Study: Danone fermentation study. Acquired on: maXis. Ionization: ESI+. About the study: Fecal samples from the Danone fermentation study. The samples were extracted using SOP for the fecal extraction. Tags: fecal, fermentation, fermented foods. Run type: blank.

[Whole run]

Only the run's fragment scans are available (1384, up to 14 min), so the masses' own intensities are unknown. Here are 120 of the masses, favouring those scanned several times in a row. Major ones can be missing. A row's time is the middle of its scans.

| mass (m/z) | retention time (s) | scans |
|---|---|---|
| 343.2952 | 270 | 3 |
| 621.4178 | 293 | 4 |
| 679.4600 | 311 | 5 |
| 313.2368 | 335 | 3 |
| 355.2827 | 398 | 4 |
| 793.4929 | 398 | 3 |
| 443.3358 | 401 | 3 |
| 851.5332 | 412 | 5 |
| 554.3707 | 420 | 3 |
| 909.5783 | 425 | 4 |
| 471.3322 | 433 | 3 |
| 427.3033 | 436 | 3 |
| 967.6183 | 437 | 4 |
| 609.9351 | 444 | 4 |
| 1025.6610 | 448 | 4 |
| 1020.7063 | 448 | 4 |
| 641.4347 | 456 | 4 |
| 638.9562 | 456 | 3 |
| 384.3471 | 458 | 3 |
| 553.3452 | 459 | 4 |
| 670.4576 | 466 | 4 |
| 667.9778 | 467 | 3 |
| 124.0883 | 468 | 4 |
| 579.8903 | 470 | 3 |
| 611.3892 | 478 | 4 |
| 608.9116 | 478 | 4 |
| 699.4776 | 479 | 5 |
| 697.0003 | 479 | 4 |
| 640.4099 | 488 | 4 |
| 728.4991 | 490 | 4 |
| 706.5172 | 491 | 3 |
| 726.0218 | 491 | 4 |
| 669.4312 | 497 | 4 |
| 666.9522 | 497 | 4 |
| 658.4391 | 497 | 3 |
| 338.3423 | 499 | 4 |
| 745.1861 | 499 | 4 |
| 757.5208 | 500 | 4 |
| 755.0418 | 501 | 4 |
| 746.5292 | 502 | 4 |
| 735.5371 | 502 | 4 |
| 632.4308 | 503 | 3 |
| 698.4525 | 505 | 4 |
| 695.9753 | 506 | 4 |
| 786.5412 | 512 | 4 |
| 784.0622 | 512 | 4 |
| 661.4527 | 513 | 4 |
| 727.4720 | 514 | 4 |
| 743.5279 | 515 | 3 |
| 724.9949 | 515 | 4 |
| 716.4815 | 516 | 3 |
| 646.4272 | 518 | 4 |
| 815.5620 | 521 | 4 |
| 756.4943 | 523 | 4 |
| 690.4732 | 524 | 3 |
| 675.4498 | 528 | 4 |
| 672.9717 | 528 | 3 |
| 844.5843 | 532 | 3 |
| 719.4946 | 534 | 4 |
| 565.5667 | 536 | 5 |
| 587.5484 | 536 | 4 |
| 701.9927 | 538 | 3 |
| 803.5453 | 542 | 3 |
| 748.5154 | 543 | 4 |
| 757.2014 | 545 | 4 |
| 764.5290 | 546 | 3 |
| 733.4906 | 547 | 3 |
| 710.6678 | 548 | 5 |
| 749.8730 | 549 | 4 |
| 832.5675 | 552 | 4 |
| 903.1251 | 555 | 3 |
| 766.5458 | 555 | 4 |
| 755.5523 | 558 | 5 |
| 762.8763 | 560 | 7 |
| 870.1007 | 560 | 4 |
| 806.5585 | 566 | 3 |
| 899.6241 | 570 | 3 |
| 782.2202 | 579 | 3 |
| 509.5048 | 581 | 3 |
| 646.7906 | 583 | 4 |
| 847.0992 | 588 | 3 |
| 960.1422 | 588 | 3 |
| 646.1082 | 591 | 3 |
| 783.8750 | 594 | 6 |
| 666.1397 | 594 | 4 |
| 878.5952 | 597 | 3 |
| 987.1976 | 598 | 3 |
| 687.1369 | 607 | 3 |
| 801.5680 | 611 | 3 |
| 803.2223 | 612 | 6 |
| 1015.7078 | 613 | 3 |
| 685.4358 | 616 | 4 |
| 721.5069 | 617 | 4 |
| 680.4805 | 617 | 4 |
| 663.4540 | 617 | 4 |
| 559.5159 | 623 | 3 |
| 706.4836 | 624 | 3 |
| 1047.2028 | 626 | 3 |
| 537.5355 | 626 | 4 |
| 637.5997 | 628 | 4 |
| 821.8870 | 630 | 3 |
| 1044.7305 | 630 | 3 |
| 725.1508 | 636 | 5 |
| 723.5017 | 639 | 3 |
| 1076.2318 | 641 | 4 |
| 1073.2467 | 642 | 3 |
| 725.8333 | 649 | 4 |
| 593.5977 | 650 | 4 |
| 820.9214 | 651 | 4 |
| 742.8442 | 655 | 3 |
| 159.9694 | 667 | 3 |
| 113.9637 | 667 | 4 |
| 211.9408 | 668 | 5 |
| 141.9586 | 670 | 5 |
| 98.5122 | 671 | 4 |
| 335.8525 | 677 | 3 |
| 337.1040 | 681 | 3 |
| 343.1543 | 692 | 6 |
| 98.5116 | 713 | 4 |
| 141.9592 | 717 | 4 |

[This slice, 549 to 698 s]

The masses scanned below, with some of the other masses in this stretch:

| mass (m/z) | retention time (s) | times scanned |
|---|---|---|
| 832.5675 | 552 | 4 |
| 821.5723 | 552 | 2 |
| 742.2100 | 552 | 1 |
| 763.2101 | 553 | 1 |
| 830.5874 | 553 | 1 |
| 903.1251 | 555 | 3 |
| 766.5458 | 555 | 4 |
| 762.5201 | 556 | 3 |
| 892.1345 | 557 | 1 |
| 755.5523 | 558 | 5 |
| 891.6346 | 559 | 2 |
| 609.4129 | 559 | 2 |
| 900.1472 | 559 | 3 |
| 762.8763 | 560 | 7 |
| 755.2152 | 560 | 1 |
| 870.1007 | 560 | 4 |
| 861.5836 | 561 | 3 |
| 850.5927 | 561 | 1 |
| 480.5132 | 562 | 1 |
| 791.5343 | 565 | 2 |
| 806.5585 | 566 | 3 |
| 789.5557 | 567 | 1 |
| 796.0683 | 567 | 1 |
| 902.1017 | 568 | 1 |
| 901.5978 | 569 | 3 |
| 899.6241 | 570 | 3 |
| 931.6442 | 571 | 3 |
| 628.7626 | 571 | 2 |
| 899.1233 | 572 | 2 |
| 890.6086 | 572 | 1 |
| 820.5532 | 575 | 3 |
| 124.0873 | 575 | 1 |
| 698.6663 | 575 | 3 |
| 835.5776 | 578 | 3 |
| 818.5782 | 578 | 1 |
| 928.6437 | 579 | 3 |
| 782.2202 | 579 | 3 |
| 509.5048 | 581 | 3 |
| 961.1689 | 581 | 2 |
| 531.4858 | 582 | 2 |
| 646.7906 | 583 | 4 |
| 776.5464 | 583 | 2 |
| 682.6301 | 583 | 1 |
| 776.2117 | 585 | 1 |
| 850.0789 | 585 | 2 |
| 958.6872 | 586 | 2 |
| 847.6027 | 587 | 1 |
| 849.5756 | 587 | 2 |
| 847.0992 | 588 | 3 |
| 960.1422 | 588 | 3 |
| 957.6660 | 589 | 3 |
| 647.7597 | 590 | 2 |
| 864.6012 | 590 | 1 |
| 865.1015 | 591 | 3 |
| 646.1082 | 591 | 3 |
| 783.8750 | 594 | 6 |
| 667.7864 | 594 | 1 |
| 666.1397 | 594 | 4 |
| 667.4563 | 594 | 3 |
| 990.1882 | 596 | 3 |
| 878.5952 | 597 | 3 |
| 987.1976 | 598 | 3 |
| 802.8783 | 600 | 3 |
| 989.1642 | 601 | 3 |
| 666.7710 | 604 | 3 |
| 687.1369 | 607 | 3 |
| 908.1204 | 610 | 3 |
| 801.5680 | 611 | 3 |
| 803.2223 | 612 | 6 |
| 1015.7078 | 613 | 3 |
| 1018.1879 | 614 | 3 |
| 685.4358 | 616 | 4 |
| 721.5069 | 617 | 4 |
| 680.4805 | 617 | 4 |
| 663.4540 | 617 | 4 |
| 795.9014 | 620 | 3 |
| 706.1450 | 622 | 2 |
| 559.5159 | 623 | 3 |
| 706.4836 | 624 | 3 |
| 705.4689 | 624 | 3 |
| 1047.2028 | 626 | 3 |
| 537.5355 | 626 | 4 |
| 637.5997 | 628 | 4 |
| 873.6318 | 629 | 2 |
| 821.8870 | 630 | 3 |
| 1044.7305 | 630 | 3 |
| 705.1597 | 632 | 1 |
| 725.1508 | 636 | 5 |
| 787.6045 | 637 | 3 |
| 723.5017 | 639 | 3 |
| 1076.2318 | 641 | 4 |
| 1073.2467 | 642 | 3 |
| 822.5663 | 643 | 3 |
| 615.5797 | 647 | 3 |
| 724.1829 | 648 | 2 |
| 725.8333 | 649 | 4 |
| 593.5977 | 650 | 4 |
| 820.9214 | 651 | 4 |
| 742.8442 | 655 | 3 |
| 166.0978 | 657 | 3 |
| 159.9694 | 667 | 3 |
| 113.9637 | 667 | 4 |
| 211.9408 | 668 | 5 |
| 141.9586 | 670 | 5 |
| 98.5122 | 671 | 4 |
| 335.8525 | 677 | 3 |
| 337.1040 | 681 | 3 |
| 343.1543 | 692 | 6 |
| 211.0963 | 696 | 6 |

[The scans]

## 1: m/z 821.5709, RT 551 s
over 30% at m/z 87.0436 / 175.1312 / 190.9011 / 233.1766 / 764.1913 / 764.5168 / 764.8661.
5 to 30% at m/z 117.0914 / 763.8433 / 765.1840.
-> Fragments with one fitting formula: 117.0914 C6H13O2+, 87.0436 C4H7O2+.

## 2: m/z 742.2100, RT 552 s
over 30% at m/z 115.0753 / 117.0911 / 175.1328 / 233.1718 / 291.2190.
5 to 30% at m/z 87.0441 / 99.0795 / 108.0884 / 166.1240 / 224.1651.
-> Fragments with one fitting formula: 117.0911 C6H13O2+, 115.0753 C6H11O2+, 87.0441 C4H7O2+.

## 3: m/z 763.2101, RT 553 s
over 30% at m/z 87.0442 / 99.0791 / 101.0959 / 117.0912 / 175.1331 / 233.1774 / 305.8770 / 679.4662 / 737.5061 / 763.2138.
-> Ion formula probably C33H40NaO19+. This scan alone may not settle the call.

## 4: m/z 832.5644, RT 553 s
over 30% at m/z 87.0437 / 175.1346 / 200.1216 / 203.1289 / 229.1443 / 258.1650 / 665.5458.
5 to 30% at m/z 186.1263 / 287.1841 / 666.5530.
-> Fragments with one fitting formula: 87.0437 C4H7O2+.

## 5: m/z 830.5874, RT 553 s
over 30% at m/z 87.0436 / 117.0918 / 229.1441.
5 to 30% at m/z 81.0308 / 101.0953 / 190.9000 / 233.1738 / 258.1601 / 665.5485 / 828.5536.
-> Fragments with one fitting formula: 117.0918 C6H13O2+, 87.0436 C4H7O2+.

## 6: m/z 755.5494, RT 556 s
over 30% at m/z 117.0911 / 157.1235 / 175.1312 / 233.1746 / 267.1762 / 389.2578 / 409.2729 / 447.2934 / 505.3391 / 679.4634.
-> Fragments with one fitting formula: 117.0911 C6H13O2+.

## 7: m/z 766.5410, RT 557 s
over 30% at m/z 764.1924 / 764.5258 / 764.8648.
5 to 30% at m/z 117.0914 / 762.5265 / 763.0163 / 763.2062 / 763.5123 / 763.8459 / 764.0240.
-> Ion formula probably C43H77NO8P+. This scan alone may not settle the call. Much of the strong signal is not assigned to this ion.

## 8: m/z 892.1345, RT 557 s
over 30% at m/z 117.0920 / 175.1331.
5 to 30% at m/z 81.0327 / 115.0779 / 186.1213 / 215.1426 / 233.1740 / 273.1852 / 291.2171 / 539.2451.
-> No confident match or formula.

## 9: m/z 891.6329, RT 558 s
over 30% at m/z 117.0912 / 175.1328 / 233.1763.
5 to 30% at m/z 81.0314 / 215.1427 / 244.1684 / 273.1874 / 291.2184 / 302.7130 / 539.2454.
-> Fragments with one fitting formula: 117.0912 C6H13O2+.

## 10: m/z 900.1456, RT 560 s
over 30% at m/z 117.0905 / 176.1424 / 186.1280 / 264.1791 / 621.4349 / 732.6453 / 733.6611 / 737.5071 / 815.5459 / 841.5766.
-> Not annotated.

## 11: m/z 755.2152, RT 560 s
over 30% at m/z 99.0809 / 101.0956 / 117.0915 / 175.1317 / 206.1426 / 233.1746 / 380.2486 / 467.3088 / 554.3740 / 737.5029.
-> Fragments with one fitting formula: 117.0915 C6H13O2+, 99.0809 C6H11O+.

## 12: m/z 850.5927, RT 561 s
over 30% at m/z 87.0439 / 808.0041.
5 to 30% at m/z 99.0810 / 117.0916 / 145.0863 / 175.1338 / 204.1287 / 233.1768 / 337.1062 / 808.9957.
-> Fragments with one fitting formula: 145.0863 C7H13O3+, 117.0916 C6H13O2+, 99.0810 C6H11O+, 87.0439 C4H7O2+.

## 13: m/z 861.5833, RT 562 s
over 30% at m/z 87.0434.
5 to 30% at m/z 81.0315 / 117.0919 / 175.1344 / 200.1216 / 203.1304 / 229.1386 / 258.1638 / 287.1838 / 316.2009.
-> Fragments with one fitting formula: 87.0434 C4H7O2+.

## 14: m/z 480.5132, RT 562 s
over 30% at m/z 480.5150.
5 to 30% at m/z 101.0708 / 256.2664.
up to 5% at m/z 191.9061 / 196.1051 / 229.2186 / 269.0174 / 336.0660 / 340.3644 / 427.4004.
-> Ion formula probably C32H66NO+. This scan alone may not settle the call.

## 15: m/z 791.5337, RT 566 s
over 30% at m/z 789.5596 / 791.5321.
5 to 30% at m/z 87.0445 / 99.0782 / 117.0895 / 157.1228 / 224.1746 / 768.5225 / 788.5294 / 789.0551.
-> Fragments with one fitting formula: 157.1228 C9H17O2+, 87.0445 C4H7O2+.

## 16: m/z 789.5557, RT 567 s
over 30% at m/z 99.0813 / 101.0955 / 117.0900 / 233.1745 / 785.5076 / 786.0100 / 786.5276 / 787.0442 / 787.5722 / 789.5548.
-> Fragments with one fitting formula: 99.0813 C6H11O+.

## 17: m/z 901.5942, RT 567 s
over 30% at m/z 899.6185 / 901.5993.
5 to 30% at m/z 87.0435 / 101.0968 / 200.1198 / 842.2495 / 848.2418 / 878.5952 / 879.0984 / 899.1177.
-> Fragments with one fitting formula: 101.0968 C6H13O+, 87.0435 C4H7O2+.

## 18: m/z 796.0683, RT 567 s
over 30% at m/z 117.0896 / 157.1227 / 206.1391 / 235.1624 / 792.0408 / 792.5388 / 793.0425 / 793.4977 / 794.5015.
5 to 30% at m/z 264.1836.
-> Fragments with one fitting formula: 157.1227 C9H17O2+.

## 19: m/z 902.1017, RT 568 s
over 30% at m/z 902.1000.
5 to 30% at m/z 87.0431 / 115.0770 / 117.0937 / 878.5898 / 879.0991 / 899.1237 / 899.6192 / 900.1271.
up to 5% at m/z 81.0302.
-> Fragments with one fitting formula: 87.0431 C4H7O2+.

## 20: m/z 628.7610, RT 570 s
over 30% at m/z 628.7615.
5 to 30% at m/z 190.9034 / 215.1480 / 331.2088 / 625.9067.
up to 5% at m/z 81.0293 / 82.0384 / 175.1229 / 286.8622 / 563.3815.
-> Reads as inorganic or metal-containing ion. This scan alone may not settle the call.

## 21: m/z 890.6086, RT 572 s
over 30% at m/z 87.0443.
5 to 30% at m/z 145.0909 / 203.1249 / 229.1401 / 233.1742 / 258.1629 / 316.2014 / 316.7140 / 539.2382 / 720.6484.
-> Fragments with one fitting formula: 87.0443 C4H7O2+.

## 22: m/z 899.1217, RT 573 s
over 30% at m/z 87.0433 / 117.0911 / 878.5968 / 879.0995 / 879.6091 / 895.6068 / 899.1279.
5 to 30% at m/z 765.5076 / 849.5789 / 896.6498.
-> Fragments with one fitting formula: 117.0911 C6H13O2+, 87.0433 C4H7O2+.

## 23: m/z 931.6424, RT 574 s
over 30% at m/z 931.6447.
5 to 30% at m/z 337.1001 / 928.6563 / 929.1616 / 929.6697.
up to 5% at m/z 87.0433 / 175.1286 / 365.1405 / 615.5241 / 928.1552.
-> Fragments with one fitting formula: 87.0433 C4H7O2+.

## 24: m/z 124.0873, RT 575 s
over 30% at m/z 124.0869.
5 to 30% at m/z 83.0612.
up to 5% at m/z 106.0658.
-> Ion formula probably C6H10N3+. This scan alone may not settle the call.
Peak assignments:
- m/z 83.0612 C4H7N2+ loss of C2H3N
- m/z 124.0869 C6H10N3+ (precursor)

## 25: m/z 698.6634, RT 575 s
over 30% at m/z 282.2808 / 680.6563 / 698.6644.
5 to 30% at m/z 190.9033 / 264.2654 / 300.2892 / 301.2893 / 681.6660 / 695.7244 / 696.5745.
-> Tentatively the lipid Cer 43:0;O4 (C43H87NO5, [M+H]+).

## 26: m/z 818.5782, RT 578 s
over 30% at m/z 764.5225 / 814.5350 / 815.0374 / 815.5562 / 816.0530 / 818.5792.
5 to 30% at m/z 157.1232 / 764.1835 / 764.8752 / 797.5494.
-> Not annotated.

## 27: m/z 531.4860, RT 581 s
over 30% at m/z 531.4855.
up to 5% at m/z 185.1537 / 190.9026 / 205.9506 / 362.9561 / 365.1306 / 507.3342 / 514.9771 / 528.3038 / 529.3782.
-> Ion formula probably C32H64N2NaO2+. This ion alone may not settle the call.

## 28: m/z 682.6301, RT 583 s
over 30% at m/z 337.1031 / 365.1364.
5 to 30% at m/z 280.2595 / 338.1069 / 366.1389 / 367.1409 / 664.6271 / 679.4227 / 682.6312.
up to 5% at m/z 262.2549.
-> Composition C42H84NO5+; not identified further.

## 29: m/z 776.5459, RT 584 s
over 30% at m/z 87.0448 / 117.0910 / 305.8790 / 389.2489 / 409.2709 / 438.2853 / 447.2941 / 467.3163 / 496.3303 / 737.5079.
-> Fragments with one fitting formula: 117.0910 C6H13O2+, 87.0448 C4H7O2+.

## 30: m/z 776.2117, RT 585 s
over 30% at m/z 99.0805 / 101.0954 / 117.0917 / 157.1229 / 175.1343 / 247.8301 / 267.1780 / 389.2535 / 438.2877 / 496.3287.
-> Fragments with one fitting formula: 157.1229 C9H17O2+, 117.0917 C6H13O2+, 99.0805 C6H11O+.

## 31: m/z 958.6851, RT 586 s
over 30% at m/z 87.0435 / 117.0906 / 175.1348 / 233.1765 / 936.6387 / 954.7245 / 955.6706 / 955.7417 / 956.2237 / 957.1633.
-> Fragments with one fitting formula: 87.0435 C4H7O2+.

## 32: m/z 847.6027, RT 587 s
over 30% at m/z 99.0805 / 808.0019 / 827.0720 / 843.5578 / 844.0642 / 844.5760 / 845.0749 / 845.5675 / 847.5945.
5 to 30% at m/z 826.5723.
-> Fragments with one fitting formula: 99.0805 C6H11O+.

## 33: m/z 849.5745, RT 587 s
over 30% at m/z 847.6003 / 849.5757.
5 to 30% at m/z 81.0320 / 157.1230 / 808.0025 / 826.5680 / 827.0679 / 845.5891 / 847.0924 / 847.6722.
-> Fragments with one fitting formula: 157.1230 C9H17O2+.

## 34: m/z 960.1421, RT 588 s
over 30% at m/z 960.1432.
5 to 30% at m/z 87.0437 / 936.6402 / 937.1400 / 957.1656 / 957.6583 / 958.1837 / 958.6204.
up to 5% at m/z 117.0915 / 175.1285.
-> Fragments with one fitting formula: 117.0915 C6H13O2+, 87.0437 C4H7O2+.

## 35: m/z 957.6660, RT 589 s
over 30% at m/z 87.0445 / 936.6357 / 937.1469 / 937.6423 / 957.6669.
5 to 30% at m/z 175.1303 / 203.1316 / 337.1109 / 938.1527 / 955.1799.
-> Ion formula probably C56H93O12+.

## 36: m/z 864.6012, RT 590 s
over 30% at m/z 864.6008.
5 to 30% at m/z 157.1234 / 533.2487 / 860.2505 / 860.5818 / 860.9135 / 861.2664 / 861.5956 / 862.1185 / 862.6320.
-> No confident match or formula.

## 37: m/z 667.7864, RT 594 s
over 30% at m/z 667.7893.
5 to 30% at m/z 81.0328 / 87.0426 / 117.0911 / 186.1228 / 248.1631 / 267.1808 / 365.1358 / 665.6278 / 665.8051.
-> Reads as inorganic or metal-containing ion. This scan alone may not settle the call.

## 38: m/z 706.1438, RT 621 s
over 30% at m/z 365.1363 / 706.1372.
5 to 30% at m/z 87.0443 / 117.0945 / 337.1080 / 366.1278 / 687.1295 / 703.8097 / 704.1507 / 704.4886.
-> Ion C27H31F2N3O15P+; neutral C27H30F2N3O15P, RDBE 14; structure open.
Peak assignments:
- m/z 87.0443 C4H7O2+
- m/z 706.1372 C27H31F2N3O15P+ (precursor)

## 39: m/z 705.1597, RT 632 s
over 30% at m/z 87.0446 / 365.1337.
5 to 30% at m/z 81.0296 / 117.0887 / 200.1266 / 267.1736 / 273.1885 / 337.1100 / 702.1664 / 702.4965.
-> Fragments with one fitting formula: 87.0446 C4H7O2+.

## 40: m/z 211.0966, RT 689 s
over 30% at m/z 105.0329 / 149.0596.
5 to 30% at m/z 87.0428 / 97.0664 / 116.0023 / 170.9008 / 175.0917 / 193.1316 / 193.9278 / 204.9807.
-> Ion C11H15O4+, likely [M+H]+ of C11H14O4; structure open.
Peak assignments:
- m/z 105.0329 C7H5O+
- m/z 149.0596 C9H9O2+ loss of C2H6O2
Ranked candidates for C11H14O4 [M+H]+:
- 2-(2-Hydroxyethoxy)ethyl benzoate, O=C(OCCOCCO)c1ccccc1 44%
- 2-(methoxymethoxy)ethyl benzoate, COCOCCOC(=O)c1ccccc1 3%
- something else 53%

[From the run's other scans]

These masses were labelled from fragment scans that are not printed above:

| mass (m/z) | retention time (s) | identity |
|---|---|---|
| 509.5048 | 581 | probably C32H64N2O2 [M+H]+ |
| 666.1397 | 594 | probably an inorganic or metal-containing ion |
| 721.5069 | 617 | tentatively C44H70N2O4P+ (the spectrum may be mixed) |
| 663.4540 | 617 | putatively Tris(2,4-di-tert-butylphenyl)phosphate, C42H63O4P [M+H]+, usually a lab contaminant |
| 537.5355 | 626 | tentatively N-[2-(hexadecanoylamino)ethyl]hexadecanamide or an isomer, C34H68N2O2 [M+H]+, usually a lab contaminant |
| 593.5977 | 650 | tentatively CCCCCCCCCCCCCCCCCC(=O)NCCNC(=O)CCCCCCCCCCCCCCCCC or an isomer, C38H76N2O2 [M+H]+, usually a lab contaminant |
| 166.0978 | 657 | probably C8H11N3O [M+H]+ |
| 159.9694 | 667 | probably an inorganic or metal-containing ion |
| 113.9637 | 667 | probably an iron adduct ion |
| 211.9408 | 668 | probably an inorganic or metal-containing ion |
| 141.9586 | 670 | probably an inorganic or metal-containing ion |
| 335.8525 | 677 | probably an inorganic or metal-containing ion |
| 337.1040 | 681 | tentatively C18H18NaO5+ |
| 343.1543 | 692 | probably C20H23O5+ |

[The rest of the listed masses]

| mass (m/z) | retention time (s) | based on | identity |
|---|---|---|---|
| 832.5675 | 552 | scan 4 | not assigned |
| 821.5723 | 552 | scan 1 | not assigned |
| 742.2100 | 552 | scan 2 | not assigned |
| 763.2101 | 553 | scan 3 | tentatively C33H40NaO19+ |
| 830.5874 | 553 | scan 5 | not assigned |
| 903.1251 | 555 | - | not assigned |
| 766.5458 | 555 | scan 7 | tentatively C43H77NO8P+ (the spectrum may be mixed) |
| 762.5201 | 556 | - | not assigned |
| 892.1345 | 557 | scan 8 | not assigned |
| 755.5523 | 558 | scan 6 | not assigned |
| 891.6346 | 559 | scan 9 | not assigned |
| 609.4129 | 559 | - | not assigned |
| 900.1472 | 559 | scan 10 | not assigned |
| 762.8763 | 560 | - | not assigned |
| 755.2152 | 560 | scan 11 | not assigned |
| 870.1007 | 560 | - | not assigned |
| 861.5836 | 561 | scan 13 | not assigned |
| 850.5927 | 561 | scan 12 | not assigned |
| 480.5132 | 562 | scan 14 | tentatively C32H66NO+ |
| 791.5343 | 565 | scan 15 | not assigned |
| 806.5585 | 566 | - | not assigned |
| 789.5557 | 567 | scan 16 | not assigned |
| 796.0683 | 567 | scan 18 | not assigned |
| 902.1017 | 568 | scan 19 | not assigned |
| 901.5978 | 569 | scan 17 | not assigned |
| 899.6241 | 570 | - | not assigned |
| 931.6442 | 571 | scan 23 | not assigned |
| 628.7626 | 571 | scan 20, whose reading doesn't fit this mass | not assigned |
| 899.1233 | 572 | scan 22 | not assigned |
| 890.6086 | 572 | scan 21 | not assigned |
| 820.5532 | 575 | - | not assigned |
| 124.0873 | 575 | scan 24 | tentatively C6H10N3+ |
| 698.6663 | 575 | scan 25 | tentatively Cer 43:0;O4, C43H87NO5 [M+H]+ |
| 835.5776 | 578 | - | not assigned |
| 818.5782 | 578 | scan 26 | not assigned |
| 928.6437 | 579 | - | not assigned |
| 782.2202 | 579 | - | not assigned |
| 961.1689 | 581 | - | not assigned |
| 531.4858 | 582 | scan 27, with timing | probably [M+Na]+ of the molecule that gives 509.5048 (C32H64N2O2) |
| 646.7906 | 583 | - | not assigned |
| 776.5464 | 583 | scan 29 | not assigned |
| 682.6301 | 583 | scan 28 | probably C42H84NO5+ |
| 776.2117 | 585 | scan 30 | not assigned |
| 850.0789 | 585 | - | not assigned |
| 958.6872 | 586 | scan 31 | not assigned |
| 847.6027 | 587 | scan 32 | not assigned |
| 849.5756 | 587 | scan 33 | not assigned |
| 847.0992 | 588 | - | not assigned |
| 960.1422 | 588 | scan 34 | not assigned |
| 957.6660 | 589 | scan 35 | tentatively C56H93O12+ |
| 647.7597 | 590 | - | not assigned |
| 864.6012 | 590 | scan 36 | not assigned |
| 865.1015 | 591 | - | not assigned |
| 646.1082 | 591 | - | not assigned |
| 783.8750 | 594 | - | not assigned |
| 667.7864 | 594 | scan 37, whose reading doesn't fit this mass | not assigned |
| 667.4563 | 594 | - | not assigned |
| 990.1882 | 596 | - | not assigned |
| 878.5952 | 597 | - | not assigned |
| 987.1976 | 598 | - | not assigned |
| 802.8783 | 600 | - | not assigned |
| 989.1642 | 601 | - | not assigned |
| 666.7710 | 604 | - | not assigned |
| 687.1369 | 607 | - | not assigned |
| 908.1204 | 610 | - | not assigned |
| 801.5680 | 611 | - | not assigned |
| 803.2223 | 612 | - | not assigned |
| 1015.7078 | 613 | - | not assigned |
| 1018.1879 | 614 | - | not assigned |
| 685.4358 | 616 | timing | probably [M+Na]+ of the molecule that gives 663.4540 (putatively Tris(2,4-di-tert-butylphenyl)phosphate), usually a lab contaminant |
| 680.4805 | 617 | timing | probably [M+NH4]+ of the molecule that gives 663.4540 (putatively Tris(2,4-di-tert-butylphenyl)phosphate), usually a lab contaminant |
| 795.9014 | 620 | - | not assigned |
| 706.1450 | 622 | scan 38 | C27H31F2N3O15P+ |
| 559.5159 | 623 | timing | probably [M+Na]+ of the molecule that gives 537.5355 (tentatively N-[2-(hexadecanoylamino)ethyl]hexadecanamide or an isomer), usually a lab contaminant |
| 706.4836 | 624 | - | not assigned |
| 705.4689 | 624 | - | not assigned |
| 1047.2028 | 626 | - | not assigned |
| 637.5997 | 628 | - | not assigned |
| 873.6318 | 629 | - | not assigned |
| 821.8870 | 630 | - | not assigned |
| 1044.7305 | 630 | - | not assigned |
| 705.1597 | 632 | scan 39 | not assigned |
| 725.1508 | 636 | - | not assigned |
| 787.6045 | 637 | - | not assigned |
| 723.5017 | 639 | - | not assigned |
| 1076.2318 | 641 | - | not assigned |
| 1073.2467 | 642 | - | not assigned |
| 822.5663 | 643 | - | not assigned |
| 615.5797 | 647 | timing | probably [M+Na]+ of the molecule that gives 593.5977 (C38H76N2O2), usually a lab contaminant |
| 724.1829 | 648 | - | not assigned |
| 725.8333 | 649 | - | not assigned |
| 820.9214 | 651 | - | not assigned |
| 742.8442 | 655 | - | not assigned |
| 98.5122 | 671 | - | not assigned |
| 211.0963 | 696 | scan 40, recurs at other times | probably C11H14O4 [M+H]+ (perhaps background, or a peak's tail) |

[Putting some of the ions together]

- At 581 s, 2 masses probably come from one molecule, C32H64N2O2: 509.5048 [M+H]+ and 531.4858 [M+Na]+.
- At 617 s, 3 masses probably come from one molecule, putatively Tris(2,4-di-tert-butylphenyl)phosphate (C42H63O4P), usually a lab contaminant: 663.4540 [M+H]+, 685.4358 [M+Na]+ and 680.4805 [M+NH4]+.
- At 626 s, 2 masses probably come from one molecule, tentatively N-[2-(hexadecanoylamino)ethyl]hexadecanamide or an isomer (C34H68N2O2), usually a lab contaminant: 537.5355 [M+H]+ and 559.5159 [M+Na]+.
- At 650 s, 2 masses probably come from one molecule, tentatively CCCCCCCCCCCCCCCCCC(=O)NCCNC(=O)CCCCCCCCCCCCCCCCC or an isomer (C38H76N2O2), usually a lab contaminant: 593.5977 [M+H]+ and 615.5797 [M+Na]+.